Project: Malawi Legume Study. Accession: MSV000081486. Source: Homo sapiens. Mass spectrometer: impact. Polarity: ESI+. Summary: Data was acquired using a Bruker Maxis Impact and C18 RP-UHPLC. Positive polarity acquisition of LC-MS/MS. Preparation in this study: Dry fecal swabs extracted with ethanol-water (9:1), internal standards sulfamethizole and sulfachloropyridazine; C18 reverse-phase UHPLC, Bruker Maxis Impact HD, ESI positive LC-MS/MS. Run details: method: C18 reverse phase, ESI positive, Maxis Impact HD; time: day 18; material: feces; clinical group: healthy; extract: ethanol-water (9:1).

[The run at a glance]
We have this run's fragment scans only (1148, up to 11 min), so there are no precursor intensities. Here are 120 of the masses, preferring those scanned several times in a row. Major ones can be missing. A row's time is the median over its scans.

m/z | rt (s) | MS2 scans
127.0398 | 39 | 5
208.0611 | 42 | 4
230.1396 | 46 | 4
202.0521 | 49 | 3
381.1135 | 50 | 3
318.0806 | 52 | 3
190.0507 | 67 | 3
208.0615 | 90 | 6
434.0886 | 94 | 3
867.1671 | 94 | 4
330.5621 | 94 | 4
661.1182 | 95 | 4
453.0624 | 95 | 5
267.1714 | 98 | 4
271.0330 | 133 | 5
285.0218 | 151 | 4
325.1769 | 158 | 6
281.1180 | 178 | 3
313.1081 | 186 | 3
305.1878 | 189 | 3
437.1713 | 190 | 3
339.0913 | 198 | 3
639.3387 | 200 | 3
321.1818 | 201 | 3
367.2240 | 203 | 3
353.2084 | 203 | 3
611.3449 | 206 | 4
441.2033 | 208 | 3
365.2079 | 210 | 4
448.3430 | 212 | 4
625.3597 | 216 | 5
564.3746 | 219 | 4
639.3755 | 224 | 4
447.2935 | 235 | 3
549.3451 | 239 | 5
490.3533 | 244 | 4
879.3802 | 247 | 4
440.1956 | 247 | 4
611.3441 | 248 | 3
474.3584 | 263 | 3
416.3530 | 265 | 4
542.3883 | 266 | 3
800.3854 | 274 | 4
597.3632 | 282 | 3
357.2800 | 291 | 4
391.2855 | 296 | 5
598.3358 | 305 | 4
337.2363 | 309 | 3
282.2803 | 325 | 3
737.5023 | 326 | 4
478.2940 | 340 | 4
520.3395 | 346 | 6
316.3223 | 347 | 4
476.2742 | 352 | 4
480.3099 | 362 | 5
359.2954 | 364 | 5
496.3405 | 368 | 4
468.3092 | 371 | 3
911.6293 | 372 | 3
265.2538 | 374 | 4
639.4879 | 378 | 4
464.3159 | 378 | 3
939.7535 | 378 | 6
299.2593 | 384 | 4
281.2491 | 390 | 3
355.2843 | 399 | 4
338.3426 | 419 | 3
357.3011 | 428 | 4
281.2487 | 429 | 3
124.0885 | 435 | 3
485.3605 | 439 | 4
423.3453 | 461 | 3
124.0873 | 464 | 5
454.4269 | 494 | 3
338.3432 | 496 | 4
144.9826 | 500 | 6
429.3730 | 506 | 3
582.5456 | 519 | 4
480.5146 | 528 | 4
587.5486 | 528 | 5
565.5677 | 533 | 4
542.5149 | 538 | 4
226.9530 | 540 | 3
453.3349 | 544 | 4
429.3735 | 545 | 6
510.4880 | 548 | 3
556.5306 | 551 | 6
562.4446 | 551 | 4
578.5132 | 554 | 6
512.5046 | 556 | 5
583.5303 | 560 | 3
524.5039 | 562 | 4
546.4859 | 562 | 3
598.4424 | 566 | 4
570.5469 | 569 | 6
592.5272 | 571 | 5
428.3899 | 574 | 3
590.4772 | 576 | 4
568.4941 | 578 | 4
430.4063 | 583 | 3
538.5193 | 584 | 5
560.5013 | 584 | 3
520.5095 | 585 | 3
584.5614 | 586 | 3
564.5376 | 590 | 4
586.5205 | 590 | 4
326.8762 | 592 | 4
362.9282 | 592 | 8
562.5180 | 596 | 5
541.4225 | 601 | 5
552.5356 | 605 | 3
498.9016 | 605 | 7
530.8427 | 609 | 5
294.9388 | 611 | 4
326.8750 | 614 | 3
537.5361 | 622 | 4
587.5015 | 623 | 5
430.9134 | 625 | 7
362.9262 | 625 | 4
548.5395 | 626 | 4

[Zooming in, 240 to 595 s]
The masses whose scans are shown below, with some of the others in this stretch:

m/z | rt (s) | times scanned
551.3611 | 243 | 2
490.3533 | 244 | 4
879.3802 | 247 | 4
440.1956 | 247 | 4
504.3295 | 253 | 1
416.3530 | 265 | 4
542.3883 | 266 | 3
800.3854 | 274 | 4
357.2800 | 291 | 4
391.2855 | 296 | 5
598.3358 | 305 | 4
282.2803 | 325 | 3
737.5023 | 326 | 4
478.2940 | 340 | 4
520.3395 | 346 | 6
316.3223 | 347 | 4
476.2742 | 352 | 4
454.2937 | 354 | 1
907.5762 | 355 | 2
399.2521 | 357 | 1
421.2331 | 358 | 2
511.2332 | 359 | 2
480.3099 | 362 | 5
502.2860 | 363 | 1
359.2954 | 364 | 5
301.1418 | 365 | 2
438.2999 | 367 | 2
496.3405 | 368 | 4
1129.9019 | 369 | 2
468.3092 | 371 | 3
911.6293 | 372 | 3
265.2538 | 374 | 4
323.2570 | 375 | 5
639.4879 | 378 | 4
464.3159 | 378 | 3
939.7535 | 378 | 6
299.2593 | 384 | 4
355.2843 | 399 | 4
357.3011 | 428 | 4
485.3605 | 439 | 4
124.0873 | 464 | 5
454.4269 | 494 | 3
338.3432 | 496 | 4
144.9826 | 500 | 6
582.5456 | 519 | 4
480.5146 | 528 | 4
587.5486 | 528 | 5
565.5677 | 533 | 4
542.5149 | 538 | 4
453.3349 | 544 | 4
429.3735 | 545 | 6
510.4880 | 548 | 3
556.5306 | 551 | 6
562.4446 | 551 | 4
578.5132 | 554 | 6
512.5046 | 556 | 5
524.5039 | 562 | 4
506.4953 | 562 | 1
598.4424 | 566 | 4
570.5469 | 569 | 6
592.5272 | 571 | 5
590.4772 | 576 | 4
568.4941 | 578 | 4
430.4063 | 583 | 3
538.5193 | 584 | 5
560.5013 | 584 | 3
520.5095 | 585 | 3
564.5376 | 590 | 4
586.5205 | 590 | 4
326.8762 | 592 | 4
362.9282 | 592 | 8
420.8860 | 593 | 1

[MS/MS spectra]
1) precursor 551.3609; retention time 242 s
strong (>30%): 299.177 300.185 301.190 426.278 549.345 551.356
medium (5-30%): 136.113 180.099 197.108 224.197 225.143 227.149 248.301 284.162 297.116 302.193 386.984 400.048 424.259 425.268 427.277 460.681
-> Fragments with one fitting formula: 136.113 C9H14N+.

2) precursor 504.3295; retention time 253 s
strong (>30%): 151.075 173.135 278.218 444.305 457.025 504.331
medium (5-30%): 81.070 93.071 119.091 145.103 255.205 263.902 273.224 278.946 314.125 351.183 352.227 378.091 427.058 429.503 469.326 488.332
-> Tentative composition C29H46NO6+. This scan alone may not settle the call. Much of the strong signal is not assigned to this ion.

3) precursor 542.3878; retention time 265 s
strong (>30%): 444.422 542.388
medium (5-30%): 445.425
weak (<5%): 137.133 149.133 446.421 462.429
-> C30H56NO5S+; most likely C30H55NO5S as [M+H]+. No structure assigned.
Peak formulas, by exact mass: 542.388 C30H56NO5S+ (precursor) | 444.422 C30H54NO+ (H2O4S lost) | 149.133 C11H17+ | 137.133 C10H17+

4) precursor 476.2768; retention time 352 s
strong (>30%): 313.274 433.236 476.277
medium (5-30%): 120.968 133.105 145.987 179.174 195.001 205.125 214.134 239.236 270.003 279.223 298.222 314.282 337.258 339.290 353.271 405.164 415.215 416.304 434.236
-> Likely the lipid LPE 16:0 (C21H44NO7P, [M+Na]+).
Peak formulas, by exact mass: 476.277 C21H44NNaO7P+ (precursor) | 433.236 C19H39NaO7P+ (C2H5N lost) | 339.290 C19H40NaO3+ | 313.274 C19H37O3+ | 205.125 C13H17O2+ | 120.968 C2H2O4P+

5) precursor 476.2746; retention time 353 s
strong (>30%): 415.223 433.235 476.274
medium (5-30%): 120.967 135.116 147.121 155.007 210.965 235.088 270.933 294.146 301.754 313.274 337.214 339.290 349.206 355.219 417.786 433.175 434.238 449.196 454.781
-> Likely the lipid LPE 16:0 (C21H44NO7P, [M+Na]+).
Peak formulas, by exact mass: 476.274 C21H44NNaO7P+ (precursor) | 433.235 C19H39NaO7P+ (C2H5N lost) | 415.223 C19H37NaO6P+ (C2H7NO lost) | 339.290 C19H40NaO3+ | 337.214 C16H34O5P+ | 313.274 C19H37O3+

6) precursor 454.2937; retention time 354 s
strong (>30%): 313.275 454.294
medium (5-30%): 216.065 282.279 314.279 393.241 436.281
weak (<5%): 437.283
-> Elutes with scan 4, and the two masses fit one molecule, C21H44NO7P, as [M+Na]+ there and [M+H]+ here. LPE 16:0, C21H44NO7P, [M+H]+; lysophosphatidylethanolamine by its class-specific fragments.
Peak formulas, by exact mass: 454.294 C21H45NO7P+ (precursor) | 436.281 C21H43NO6P+ (H2O lost) | 393.241 C19H38O6P+ (C2H7NO lost) | 313.275 C19H37O3+ | 282.279 C18H36NO+

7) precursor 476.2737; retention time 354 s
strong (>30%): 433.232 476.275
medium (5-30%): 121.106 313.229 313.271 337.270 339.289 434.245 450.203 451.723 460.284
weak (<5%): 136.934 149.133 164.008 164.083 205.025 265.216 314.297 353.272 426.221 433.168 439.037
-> Likely the lipid LPE 16:0 (C21H44NO7P, [M+Na]+).
Peak formulas, by exact mass: 476.275 C21H44NNaO7P+ (precursor) | 433.232 C19H39NaO7P+ (C2H5N lost) | 339.289 C19H40NaO3+ | 205.025 C5H11NaO5P+ | 164.008 C2H8NNaO4P+ | 149.133 C11H17+

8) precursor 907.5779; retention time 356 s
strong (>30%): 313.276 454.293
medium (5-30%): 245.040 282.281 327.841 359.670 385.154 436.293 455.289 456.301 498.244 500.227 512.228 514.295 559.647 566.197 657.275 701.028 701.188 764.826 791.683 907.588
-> Appears at about the same time as scan 4, and the two masses fit one molecule, C21H44NO7P, as [M+Na]+ there and [2M+H]+ here. The ion is then C42H89N2O14P2+.
Peak formulas, by exact mass: 907.588 C42H89N2O14P2+ (precursor) | 500.227 C20H39NO11P+ | 313.276 C19H37O3+ | 282.281 C18H36NO+

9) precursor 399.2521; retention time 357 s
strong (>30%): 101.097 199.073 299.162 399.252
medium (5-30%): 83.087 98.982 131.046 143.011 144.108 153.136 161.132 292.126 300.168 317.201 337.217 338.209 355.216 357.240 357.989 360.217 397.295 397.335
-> Tentatively Tri(butoxyethyl)phosphate, CCCCOCCOP(=O)(OCCOCCCC)OCCOCCCC (C18H39O7P, [M+H]+).
Peak formulas, by exact mass: 399.252 C18H40O7P+ (precursor) | 357.240 C16H38O6P+ (C2H2O lost) | 337.217 C16H34O5P+ (C2H6O2 lost) | 299.162 C12H28O6P+ | 199.073 C6H16O5P+ | 143.011 C2H8O5P+ | 101.097 C6H13O+ | 83.087 C6H11+
Structure candidates for C18H39O7P [M+H]+, most likely first: Tri(butoxyethyl)phosphate, CCCCOCCOP(=O)(OCCOCCCC)OCCOCCCC 0.69 | tris[1-(2-methylpropoxy)ethyl] phosphate, CC(C)COC(C)OP(=O)(OC(C)OCC(C)C)OC(C)OCC(C)C 0.10 | not listed 0.21

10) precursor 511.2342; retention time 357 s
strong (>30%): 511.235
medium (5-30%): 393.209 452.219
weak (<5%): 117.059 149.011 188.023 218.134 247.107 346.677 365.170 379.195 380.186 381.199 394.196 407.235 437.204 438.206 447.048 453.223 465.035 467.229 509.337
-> Neutral losses: C5H8O4 to 379.195.

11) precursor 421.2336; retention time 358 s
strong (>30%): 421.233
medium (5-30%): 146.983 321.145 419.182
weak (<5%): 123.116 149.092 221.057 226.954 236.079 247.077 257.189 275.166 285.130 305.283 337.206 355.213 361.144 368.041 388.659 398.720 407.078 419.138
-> Elutes with scan 9, and together they fit one molecule, C18H39O7P, as [M+H]+ there and [M+Na]+ here. That would make the ion C18H39NaO7P+.

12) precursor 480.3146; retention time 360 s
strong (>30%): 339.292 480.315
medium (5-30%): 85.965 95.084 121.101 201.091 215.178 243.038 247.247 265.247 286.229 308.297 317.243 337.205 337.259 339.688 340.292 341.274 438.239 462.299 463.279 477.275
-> Tentative composition C27H46NO4S+. The call may need more than this one scan.
Peak formulas, by exact mass: 480.315 C27H46NO4S+ (precursor) | 339.292 C21H39O3+ | 337.259 C21H37OS+ | 308.297 C20H38NO+ | 201.091 C13H13O2+ | 121.101 C9H13+
Structure candidates for C27H45NO4S [M+H]+, most likely first: CSCCNC(=O)CCC(C)C1CCC2C3C(=O)CC4CC(O)CCC4(C)C3CC(O)C12C 0.39 | not listed 0.61

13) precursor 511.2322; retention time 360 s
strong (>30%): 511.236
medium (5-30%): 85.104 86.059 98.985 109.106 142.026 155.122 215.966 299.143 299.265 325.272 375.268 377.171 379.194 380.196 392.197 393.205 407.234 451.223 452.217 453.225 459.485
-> Neutral losses: C5H8O4 to 379.194. Fragments with one fitting formula: 86.059 C4H8NO+.

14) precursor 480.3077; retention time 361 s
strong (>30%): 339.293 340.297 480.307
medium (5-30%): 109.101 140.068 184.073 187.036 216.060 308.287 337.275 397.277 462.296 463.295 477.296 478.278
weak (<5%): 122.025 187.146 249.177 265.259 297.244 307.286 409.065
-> Composition C23H47NO7P+; not identified further.
Peak formulas, by exact mass: 480.307 C23H47NO7P+ (precursor) | 339.293 C21H39O3+ | 337.275 C21H37O3+ | 297.244 C18H33O3+ | 187.036 C4H12O6P+ | 184.073 C5H15NO4P+ | 122.025 C6H4NO2+ | 109.101 C8H13+

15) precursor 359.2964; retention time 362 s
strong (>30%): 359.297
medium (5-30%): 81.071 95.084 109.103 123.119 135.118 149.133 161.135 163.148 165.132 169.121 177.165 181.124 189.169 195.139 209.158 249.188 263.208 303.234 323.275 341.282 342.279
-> Composition C24H39O2+; not identified further.
Peak formulas, by exact mass: 359.297 C24H39O2+ (precursor) | 323.275 C24H35+ (2 H2O lost) | 303.234 C20H31O2+ (C4H8 lost) | 249.188 C16H25O2+ | 195.139 C12H19O2+ | 181.124 C11H17O2+ | 177.165 C13H21+ | 163.148 C12H19+ | 149.133 C11H17+ | 135.118 C10H15+ | 81.071 C6H9+

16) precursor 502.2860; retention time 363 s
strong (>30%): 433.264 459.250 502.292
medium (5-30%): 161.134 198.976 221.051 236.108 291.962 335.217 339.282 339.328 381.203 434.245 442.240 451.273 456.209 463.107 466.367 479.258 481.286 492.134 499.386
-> Fragments with one fitting formula: 161.134 C12H17+.

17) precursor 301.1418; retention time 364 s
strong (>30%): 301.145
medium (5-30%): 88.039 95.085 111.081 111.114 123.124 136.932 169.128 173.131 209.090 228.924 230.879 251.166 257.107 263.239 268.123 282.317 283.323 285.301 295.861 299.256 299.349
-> Tentative composition C16H22NaO4+. This scan alone may not settle the call.

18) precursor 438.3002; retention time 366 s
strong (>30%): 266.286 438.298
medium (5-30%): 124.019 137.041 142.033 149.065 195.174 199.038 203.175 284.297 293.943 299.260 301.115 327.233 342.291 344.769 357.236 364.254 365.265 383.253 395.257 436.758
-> Composition C21H45NO6P+; not identified further. This scan alone may not settle the call.

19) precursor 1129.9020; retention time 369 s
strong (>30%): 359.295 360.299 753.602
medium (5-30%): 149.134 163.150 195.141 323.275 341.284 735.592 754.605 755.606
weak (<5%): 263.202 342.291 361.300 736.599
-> Fragments with one fitting formula: 163.150 C12H19+, 149.134 C11H17+.

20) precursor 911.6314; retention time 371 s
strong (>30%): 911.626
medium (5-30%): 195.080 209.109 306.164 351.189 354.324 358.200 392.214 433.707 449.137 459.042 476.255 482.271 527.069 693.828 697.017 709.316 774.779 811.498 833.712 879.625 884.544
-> Tentative composition C45H92NaO16+. Another ion of the same compound would help confirm this.

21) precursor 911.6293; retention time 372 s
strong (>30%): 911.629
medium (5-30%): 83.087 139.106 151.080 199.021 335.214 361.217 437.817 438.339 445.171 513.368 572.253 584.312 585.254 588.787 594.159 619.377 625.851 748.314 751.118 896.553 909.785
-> Composition C45H92NaO16+; not identified further. Another ion of the same compound would help confirm this.

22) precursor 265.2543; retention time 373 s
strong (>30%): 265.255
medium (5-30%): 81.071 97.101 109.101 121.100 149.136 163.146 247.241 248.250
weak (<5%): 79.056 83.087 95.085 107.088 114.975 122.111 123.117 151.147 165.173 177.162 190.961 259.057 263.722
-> Composition C18H33O+; not identified further.

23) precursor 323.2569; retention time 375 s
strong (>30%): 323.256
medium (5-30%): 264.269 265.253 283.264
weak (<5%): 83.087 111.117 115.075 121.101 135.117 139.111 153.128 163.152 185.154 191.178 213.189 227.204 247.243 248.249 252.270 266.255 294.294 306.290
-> Fragments with one fitting formula: 111.117 C8H15+, 83.087 C6H11+.

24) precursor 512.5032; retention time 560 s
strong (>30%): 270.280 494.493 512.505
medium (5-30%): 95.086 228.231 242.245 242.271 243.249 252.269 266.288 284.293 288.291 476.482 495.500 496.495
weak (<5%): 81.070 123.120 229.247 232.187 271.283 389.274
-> C32H66NO3+; most likely C32H65NO3 as [M+H]+. No structure assigned.
Peak formulas, by exact mass: 512.505 C32H66NO3+ (precursor) | 494.493 C32H64NO2+ (H2O lost) | 476.482 C32H62NO+ (2 H2O lost) | 288.291 C17H38NO2+ | 270.280 C17H36NO+ | 252.269 C17H34N+ | 95.086 C7H11+ | 81.070 C6H9+

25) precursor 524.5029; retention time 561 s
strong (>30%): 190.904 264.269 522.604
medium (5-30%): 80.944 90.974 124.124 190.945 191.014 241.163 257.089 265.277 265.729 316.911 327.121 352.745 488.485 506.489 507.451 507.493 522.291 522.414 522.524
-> Level 3: Cer 18:1;O2/15:0 | C33H65NO3 | [M+H]+.
Peak formulas, by exact mass: 488.485 C33H62NO+ (2 H2O lost) | 264.269 C18H34N+

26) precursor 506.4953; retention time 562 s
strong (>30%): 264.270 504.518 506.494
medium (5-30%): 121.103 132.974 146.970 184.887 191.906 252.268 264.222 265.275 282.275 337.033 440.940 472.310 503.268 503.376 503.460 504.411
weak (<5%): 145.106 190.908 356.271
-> Comes out with scan 25, and together they fit one molecule, C33H65NO3, as [M+H]+ there and [M+H-H2O]+ here. So this ion is probably C33H64NO2+.
Peak formulas, by exact mass: 506.494 C33H64NO2+ (precursor) | 264.270 C18H34N+ | 252.268 C17H34N+

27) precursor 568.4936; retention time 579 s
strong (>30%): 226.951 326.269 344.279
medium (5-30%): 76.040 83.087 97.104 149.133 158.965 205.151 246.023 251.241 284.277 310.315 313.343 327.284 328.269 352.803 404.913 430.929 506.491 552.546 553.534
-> Tentative composition C34H66NO5+.
Peak formulas, by exact mass: 344.279 C19H38NO4+ | 326.269 C19H36NO3+ | 310.315 C20H40NO+ | 149.133 C11H17+ | 83.087 C6H11+ | 76.040 C2H6NO2+
Structure candidates for C34H65NO5 [M+H]+, most likely first: CC(C)CCCCCCCCCCCC(=O)OC(CCCCCCCCCCCC(C)C)CC(=O)NCC(=O)O 0.14 | 3-[6-(decanoylamino)hexanoyloxy]octadecanoic acid, CCCCCCCCCCCCCCCC(CC(=O)O)OC(=O)CCCCCNC(=O)CCCCCCCCC 0.04 | not listed 0.82

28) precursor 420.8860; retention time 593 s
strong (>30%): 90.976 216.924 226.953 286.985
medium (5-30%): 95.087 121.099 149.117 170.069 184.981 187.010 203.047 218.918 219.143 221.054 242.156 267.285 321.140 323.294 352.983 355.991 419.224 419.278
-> Fragments with one fitting formula: 149.117 C7H17O3+, 95.087 C7H11+.

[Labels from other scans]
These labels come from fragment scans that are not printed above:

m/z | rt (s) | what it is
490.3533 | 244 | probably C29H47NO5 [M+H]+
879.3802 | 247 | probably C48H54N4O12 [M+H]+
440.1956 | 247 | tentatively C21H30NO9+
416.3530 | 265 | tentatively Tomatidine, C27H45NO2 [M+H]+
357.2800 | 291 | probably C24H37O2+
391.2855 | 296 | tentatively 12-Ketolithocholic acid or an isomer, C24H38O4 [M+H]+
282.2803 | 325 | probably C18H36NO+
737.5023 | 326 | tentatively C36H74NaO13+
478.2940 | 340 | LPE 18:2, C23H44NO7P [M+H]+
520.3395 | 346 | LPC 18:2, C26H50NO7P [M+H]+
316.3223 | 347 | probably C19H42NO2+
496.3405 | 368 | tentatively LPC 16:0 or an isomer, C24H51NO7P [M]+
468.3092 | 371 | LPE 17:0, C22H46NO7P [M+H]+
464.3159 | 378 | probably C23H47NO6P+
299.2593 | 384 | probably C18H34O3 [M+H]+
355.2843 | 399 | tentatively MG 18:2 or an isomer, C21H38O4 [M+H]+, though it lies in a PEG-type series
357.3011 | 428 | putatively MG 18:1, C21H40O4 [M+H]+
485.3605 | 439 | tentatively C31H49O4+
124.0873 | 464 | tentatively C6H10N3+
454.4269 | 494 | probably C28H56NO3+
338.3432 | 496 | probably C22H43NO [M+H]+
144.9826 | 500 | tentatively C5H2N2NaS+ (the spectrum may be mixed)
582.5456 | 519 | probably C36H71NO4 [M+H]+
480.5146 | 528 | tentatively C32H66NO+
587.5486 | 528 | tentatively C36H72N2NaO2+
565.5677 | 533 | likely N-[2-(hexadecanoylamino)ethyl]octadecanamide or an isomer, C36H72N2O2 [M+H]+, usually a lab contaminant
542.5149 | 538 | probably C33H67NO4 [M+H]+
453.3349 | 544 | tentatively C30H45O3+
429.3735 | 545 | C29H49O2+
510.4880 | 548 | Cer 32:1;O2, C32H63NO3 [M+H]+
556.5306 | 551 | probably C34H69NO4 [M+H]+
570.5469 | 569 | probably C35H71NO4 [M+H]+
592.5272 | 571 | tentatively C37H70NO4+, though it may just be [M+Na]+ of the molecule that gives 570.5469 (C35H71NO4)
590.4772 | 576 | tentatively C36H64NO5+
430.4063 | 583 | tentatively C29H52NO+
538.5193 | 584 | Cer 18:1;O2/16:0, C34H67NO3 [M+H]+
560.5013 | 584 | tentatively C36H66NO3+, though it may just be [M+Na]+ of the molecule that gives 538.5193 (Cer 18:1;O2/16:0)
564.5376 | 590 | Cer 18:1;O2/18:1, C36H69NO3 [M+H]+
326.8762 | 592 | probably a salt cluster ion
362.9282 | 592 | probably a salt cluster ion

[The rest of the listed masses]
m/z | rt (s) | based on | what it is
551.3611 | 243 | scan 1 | unknown
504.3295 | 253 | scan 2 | tentatively C29H46NO6+ (the spectrum may be mixed)
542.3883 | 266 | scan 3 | probably C30H55NO5S [M+H]+
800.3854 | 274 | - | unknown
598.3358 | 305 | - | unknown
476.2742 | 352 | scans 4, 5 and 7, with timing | probably [M+Na]+ of the molecule that gives 454.2937 (LPE 16:0)
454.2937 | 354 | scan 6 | LPE 16:0, C21H44NO7P [M+H]+
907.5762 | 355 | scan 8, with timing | probably [2M+H]+ of the molecule that gives 454.2937 (LPE 16:0)
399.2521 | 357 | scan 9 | tentatively Tri(butoxyethyl)phosphate, C18H39O7P [M+H]+, usually a lab contaminant
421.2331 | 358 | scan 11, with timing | probably [M+Na]+ of the molecule that gives 399.2521 (tentatively Tri(butoxyethyl)phosphate), usually a lab contaminant
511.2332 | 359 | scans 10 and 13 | unknown
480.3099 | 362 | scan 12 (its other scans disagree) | tentatively C27H46NO4S+
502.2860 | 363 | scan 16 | unknown
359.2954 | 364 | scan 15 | C24H39O2+
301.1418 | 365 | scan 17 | tentatively C16H22NaO4+
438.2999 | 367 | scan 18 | probably C21H45NO6P+
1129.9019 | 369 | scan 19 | unknown
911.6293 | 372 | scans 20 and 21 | tentatively C45H92NaO16+
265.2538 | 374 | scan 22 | probably C18H33O+
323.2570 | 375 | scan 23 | unknown
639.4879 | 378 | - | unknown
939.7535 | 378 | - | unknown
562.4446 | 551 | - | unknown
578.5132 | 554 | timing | probably [M+Na]+ of the molecule that gives 556.5306 (C34H69NO4)
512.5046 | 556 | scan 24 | probably C32H65NO3 [M+H]+
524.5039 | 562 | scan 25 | Cer 18:1;O2/15:0, C33H65NO3 [M+H]+
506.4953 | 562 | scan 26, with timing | probably [M+H-H2O]+ of the molecule that gives 524.5039 (Cer 18:1;O2/15:0)
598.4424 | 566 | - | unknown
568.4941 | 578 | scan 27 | tentatively C34H66NO5+
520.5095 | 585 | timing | probably [M+H-H2O]+ of the molecule that gives 538.5193 (Cer 18:1;O2/16:0)
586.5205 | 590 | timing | probably [M+Na]+ of the molecule that gives 564.5376 (Cer 18:1;O2/18:1)
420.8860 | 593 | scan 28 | unknown

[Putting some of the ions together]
- At 354 s, 3 masses probably come from one molecule, LPE 16:0 (C21H44NO7P): 454.2937 [M+H]+, 476.2742 [M+Na]+ and 907.5762 [2M+H]+.
- At 357 s, 2 masses probably come from one molecule, tentatively Tri(butoxyethyl)phosphate (C18H39O7P), usually a lab contaminant: 399.2521 [M+H]+ and 421.2331 [M+Na]+.
- At 551 s, 2 masses probably come from one molecule, C34H69NO4: 556.5306 [M+H]+ and 578.5132 [M+Na]+.
- At 562 s, 2 masses probably come from one molecule, Cer 18:1;O2/15:0 (C33H65NO3): 524.5039 [M+H]+ and 506.4953 [M+H-H2O]+.
- At 584 s, 2 masses probably come from one molecule, Cer 18:1;O2/16:0 (C34H67NO3): 538.5193 [M+H]+ and 520.5095 [M+H-H2O]+.
- At 590 s, 2 masses probably come from one molecule, Cer 18:1;O2/18:1 (C36H69NO3): 564.5376 [M+H]+ and 586.5205 [M+Na]+.